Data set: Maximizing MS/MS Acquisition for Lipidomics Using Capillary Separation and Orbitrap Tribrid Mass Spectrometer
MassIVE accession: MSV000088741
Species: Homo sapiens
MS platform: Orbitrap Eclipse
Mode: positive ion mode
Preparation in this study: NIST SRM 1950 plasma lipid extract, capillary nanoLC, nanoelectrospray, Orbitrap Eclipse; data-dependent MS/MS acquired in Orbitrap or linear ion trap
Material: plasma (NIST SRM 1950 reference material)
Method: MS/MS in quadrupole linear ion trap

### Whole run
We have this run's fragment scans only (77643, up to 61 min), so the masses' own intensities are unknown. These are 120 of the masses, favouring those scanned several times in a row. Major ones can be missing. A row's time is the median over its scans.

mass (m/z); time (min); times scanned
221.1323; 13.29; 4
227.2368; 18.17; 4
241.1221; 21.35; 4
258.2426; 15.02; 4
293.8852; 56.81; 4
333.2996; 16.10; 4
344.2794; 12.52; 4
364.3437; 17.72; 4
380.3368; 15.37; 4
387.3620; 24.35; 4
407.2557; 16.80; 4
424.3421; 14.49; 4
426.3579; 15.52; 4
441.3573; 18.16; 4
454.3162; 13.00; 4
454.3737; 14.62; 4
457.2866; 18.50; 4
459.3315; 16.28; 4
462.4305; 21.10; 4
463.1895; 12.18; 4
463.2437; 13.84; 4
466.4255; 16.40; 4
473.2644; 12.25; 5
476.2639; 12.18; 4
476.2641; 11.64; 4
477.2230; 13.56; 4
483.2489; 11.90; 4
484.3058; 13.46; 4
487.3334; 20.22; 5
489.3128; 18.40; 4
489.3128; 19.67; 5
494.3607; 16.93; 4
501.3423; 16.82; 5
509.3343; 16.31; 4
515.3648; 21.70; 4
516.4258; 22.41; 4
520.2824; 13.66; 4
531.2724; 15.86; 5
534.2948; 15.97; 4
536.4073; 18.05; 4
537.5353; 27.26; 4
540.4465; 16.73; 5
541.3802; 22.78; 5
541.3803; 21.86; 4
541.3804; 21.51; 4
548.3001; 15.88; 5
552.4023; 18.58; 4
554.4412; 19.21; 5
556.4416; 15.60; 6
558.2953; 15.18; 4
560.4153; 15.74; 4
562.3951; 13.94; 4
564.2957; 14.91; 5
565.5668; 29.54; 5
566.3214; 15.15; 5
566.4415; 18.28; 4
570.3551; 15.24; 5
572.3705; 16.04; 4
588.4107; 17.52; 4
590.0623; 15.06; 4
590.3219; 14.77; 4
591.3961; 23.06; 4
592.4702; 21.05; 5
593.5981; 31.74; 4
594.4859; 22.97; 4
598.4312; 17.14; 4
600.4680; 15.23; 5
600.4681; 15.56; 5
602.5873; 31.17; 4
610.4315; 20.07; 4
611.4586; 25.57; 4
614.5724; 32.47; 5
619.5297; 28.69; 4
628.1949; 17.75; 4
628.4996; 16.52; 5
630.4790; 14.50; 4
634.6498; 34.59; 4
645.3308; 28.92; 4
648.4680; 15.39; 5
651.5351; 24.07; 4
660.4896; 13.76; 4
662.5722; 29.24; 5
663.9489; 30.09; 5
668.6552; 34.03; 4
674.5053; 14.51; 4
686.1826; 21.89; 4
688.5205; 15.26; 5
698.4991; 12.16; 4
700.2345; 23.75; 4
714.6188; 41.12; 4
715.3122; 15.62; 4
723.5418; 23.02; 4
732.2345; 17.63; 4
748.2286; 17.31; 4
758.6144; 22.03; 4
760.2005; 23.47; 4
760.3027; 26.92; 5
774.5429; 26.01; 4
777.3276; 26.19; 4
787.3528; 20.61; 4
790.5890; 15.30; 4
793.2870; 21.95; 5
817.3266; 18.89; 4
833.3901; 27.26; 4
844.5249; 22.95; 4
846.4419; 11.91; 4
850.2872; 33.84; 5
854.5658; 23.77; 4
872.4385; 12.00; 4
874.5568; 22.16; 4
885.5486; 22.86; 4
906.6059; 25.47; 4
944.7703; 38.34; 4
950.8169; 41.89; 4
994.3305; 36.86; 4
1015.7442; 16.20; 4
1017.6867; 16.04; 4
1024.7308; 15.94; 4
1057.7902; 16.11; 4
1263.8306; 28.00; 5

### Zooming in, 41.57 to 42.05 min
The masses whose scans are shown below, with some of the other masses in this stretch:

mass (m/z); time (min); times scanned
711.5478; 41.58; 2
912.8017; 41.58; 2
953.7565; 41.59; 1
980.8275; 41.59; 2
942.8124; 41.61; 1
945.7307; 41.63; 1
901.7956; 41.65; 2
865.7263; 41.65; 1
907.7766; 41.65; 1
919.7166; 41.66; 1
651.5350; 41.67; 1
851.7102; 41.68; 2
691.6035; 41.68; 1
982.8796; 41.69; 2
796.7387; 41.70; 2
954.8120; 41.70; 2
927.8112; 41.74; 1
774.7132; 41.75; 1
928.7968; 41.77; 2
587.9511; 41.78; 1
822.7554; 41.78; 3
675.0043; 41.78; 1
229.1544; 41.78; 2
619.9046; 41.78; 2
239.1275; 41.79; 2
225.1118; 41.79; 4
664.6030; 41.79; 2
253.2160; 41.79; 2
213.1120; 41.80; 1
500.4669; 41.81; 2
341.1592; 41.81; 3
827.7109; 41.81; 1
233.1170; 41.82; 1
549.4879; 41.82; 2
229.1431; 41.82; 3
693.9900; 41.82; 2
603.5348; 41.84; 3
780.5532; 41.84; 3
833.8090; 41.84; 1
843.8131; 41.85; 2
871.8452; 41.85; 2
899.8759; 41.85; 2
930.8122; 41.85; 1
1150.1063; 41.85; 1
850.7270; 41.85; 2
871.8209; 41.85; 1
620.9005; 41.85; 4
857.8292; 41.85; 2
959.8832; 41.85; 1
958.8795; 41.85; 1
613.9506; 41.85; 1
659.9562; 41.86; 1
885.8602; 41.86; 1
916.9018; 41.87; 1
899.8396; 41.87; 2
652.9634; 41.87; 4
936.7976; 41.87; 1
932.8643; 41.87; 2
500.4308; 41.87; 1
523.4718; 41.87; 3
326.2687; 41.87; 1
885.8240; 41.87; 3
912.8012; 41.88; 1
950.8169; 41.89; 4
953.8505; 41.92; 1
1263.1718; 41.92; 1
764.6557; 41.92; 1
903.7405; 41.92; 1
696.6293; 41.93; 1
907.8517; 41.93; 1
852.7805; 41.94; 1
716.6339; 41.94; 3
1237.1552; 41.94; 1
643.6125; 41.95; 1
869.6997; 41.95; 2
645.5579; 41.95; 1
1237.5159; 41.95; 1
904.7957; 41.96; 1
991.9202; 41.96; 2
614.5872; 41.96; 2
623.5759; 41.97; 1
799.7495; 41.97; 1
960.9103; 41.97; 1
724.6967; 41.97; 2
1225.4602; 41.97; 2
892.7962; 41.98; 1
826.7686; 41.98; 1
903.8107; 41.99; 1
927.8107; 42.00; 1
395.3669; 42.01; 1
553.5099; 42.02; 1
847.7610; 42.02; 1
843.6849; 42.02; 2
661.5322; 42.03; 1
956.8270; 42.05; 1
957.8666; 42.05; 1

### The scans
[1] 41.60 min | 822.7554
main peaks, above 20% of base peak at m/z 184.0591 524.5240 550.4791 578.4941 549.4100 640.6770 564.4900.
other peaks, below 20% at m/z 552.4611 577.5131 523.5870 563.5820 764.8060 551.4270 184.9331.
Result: Tentative composition C51H100NO6+.

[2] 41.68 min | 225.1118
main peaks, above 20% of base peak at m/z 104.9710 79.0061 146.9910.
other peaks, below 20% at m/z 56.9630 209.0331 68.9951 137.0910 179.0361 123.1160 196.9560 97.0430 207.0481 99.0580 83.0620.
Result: Composition C12H17O4+; not identified further. This scan alone may not settle the call.

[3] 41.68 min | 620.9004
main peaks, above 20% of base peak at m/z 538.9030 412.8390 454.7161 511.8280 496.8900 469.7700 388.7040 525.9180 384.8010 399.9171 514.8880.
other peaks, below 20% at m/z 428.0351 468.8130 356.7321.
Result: Likely inorganic or metal-containing ion.

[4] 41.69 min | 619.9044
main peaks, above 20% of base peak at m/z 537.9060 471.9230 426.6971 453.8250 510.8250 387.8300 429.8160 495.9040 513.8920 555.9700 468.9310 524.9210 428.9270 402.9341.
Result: Likely inorganic or metal-containing ion.

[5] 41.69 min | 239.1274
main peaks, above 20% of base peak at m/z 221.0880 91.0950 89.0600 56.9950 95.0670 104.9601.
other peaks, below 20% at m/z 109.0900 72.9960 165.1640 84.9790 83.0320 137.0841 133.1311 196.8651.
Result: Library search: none. Formula: undetermined.

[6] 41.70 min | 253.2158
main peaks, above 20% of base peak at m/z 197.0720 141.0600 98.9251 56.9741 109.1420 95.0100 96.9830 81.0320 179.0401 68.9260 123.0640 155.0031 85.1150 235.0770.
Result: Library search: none. Formula: undetermined.

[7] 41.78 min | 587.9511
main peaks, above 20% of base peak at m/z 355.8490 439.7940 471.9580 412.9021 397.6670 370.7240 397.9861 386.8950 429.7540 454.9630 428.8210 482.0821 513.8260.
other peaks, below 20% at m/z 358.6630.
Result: Likely inorganic or metal-containing ion.

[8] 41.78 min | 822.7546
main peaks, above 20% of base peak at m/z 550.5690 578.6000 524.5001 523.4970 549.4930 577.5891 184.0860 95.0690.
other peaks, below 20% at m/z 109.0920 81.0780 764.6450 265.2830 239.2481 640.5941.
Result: Tentative composition C51H100NO6+.

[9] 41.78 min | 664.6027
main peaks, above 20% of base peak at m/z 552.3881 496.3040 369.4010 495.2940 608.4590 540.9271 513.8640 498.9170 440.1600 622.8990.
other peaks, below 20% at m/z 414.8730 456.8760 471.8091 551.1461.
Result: Tentative composition C45H78NO2+. This scan alone may not settle the call. Some main peaks are unassigned, so the spectrum may be mixed.

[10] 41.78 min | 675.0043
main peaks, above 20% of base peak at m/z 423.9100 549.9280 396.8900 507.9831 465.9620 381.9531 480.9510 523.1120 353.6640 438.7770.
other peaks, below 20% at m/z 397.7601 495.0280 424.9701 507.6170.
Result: Likely inorganic or metal-containing ion.

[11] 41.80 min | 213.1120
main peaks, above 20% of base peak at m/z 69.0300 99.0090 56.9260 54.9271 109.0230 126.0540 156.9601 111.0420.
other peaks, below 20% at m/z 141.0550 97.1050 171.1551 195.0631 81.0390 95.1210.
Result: Tentative composition C11H17O4+. Some main peaks are unassigned, so the spectrum may be mixed.

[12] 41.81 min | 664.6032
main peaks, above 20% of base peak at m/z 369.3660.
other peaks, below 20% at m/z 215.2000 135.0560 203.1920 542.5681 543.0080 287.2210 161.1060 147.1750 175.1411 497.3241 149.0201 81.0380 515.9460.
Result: Tentative composition C45H78NO2+. This scan alone may not settle the call. Some main peaks are unassigned, so the spectrum may be mixed.

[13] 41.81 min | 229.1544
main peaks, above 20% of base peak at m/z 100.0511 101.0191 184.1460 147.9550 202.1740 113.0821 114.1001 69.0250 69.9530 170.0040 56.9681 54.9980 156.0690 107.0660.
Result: Tentative composition C11H21N2O3+. This scan alone may not settle the call. Some main peaks are unassigned, so the spectrum may be mixed.

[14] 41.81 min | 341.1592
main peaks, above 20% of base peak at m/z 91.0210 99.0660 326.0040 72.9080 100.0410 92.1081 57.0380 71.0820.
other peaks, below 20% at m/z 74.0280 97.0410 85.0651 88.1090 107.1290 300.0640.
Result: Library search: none. Formula: undetermined.

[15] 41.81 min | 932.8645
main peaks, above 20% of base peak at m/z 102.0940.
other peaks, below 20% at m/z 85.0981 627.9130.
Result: Tentative composition C59H114NO6+. Some main peaks are unassigned, so the spectrum may be mixed.

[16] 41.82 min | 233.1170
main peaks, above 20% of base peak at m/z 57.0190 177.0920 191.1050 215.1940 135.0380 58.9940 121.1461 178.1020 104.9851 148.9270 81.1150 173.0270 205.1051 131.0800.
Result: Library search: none. Formula: undetermined. Losses from the precursor: C2H2O to 191.1050.

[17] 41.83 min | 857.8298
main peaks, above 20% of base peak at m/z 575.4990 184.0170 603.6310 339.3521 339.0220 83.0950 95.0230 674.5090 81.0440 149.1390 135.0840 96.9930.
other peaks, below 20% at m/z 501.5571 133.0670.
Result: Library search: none. Formula: undetermined.

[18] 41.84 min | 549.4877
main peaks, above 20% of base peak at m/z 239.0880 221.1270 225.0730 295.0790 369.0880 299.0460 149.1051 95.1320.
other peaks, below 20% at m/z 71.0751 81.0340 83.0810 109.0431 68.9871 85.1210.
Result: Composition C35H65O4+; not identified further. This scan alone may not settle the call. Some main peaks are unassigned, so the spectrum may be mixed.

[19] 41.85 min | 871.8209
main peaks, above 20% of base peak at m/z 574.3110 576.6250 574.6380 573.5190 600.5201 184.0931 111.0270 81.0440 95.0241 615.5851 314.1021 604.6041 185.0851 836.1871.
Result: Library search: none. Formula: undetermined.

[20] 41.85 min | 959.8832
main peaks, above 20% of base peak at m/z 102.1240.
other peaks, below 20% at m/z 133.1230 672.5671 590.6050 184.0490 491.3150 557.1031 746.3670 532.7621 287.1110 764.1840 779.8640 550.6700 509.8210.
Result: Tentative composition C61H116NO6+. The selected precursor is its M+1 isotope peak.

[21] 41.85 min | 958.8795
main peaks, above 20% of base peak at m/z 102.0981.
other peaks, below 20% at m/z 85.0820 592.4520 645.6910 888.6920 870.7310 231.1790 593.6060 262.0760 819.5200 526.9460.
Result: Tentative composition C61H116NO6+. Some main peaks are unassigned, so the spectrum may be mixed.

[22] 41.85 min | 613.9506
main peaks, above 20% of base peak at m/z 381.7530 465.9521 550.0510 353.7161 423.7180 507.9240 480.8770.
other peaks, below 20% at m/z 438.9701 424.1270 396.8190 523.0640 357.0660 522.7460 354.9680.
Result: Likely inorganic or metal-containing ion.

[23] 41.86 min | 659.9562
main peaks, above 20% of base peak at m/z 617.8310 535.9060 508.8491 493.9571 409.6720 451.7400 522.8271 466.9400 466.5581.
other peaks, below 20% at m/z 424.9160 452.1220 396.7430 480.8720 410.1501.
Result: Likely inorganic or metal-containing ion.

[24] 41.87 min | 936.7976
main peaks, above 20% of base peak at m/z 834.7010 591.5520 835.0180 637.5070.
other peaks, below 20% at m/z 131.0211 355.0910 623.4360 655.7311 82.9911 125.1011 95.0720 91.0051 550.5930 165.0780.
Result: Tentative composition C60H106NO6+. This scan alone may not settle the call.

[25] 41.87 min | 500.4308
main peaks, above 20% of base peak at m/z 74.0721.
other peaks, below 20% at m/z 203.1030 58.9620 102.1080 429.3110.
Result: Tentative composition C29H58NO5+.

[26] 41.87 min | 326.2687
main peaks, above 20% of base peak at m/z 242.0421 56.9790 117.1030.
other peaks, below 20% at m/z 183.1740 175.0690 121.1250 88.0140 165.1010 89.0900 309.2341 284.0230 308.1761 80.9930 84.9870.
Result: Tentative composition C19H36NO3+. Some main peaks are unassigned, so the spectrum may be mixed.

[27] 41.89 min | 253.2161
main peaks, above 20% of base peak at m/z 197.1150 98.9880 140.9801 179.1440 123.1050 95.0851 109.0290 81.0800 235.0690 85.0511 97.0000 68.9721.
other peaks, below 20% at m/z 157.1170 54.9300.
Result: Tentative composition C16H29O2+. Some main peaks are unassigned, so the spectrum may be mixed.

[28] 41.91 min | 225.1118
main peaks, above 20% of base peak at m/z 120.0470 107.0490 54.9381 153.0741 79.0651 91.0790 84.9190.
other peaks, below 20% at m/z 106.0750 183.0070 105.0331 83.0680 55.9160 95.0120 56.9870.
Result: Composition C12H17O4+; not identified further. This scan alone may not settle the call. Some main peaks are unassigned, so the spectrum may be mixed.

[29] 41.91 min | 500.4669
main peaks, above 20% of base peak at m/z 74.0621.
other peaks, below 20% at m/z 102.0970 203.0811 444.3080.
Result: Tentative composition C30H62NO4+. Some main peaks are unassigned, so the spectrum may be mixed.

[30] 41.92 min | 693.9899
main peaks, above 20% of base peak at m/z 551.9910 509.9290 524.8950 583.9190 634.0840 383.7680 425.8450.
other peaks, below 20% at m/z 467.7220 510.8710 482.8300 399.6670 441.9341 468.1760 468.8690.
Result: Likely inorganic or metal-containing ion.

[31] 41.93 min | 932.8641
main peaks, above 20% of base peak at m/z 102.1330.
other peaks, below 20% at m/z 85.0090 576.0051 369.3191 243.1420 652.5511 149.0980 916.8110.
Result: Tentative composition C59H114NO6+. Some main peaks are unassigned, so the spectrum may be mixed.

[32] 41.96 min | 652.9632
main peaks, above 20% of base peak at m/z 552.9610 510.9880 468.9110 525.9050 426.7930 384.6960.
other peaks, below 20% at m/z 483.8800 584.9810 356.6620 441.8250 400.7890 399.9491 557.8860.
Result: Likely inorganic or metal-containing ion.

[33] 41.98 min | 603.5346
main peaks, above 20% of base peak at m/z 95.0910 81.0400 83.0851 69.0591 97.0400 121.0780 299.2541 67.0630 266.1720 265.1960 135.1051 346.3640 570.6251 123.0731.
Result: Tentative composition C39H71O4+. Some main peaks are unassigned, so the spectrum may be mixed.

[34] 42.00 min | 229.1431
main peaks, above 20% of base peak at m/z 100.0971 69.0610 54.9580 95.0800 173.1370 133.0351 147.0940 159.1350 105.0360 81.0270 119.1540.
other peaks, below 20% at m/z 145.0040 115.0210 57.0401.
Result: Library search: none. Formula: undetermined.

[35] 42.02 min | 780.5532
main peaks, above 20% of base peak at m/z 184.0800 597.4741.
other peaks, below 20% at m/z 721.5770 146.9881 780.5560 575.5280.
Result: Tentative composition C44H79NO8P+. This scan alone may not settle the call.

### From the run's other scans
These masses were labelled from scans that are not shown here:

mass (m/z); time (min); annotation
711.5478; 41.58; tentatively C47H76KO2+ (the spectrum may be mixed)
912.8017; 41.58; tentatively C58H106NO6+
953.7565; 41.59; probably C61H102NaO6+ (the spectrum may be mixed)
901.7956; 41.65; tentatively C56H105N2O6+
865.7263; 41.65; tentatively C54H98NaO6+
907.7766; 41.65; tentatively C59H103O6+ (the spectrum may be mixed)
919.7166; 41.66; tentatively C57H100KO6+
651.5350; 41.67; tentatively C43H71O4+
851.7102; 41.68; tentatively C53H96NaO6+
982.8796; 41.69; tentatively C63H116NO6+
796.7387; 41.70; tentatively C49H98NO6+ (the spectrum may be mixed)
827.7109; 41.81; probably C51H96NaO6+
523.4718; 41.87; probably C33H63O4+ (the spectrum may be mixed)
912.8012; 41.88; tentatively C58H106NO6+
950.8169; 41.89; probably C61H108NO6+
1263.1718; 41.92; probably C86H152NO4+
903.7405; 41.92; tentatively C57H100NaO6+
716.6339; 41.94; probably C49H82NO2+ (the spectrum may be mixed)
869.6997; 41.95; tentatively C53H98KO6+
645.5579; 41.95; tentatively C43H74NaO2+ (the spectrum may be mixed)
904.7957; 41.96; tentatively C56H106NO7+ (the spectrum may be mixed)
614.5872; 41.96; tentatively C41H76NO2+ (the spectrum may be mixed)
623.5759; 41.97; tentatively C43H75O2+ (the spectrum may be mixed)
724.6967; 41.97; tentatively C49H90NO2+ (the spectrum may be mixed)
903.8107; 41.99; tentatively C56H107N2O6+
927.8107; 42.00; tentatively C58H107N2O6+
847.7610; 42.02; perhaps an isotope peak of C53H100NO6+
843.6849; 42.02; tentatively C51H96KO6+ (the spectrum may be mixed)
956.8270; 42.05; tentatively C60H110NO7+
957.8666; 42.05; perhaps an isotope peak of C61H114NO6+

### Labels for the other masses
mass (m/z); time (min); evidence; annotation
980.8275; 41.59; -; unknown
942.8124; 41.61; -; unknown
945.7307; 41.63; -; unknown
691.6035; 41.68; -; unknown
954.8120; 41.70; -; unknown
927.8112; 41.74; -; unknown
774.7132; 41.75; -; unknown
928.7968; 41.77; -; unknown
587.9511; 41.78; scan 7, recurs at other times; probably an inorganic or metal-containing ion (perhaps background, or a peak's tail)
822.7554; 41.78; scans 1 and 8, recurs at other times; tentatively C51H100NO6+ (perhaps background, or a peak's tail)
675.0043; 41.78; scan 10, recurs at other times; probably an inorganic or metal-containing ion (perhaps background, or a peak's tail)
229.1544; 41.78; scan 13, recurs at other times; tentatively C11H21N2O3+ (the spectrum may be mixed) (perhaps background, or a peak's tail)
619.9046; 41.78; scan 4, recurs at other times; probably an inorganic or metal-containing ion (perhaps background, or a peak's tail)
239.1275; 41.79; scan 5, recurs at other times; unknown (perhaps background, or a peak's tail)
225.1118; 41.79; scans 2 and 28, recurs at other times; probably C12H17O4+ (perhaps background, or a peak's tail)
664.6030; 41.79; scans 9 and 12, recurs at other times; tentatively C45H78NO2+ (the spectrum may be mixed) (perhaps background, or a peak's tail)
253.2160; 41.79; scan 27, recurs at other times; tentatively C16H29O2+ (the spectrum may be mixed) (perhaps background, or a peak's tail)
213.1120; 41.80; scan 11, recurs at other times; tentatively C11H17O4+ (the spectrum may be mixed) (perhaps background, or a peak's tail)
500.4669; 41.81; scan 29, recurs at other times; tentatively C30H62NO4+ (the spectrum may be mixed) (perhaps background, or a peak's tail)
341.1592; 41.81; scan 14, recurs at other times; unknown (perhaps background, or a peak's tail)
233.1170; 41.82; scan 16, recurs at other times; unknown (perhaps background, or a peak's tail)
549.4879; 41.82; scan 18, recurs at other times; probably C35H65O4+ (the spectrum may be mixed) (perhaps background, or a peak's tail)
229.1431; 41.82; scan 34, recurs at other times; unknown (perhaps background, or a peak's tail)
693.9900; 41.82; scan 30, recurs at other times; probably an inorganic or metal-containing ion (perhaps background, or a peak's tail)
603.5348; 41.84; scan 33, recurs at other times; tentatively C39H71O4+ (the spectrum may be mixed) (perhaps background, or a peak's tail)
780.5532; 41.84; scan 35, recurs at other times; tentatively C44H79NO8P+ (perhaps background, or a peak's tail)
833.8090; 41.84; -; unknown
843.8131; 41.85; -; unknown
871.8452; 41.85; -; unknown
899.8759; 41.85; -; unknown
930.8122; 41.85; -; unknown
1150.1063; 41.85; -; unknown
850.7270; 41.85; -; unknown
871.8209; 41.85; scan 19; unknown
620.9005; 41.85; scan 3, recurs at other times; probably an inorganic or metal-containing ion (perhaps background, or a peak's tail)
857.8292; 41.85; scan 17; unknown
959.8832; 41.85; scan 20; perhaps an isotope peak of C61H116NO6+
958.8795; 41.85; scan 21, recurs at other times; tentatively C61H116NO6+ (the spectrum may be mixed) (perhaps background, or a peak's tail)
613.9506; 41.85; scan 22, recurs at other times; probably an inorganic or metal-containing ion (perhaps background, or a peak's tail)
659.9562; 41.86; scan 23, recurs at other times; probably an inorganic or metal-containing ion (perhaps background, or a peak's tail)
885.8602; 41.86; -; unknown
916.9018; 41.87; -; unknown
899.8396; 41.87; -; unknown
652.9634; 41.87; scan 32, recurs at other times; probably an inorganic or metal-containing ion (perhaps background, or a peak's tail)
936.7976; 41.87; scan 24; tentatively C60H106NO6+
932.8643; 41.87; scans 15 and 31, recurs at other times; tentatively C59H114NO6+ (the spectrum may be mixed) (perhaps background, or a peak's tail)
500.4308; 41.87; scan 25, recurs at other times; tentatively C29H58NO5+ (perhaps background, or a peak's tail)
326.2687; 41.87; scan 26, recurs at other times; tentatively C19H36NO3+ (the spectrum may be mixed) (perhaps background, or a peak's tail)
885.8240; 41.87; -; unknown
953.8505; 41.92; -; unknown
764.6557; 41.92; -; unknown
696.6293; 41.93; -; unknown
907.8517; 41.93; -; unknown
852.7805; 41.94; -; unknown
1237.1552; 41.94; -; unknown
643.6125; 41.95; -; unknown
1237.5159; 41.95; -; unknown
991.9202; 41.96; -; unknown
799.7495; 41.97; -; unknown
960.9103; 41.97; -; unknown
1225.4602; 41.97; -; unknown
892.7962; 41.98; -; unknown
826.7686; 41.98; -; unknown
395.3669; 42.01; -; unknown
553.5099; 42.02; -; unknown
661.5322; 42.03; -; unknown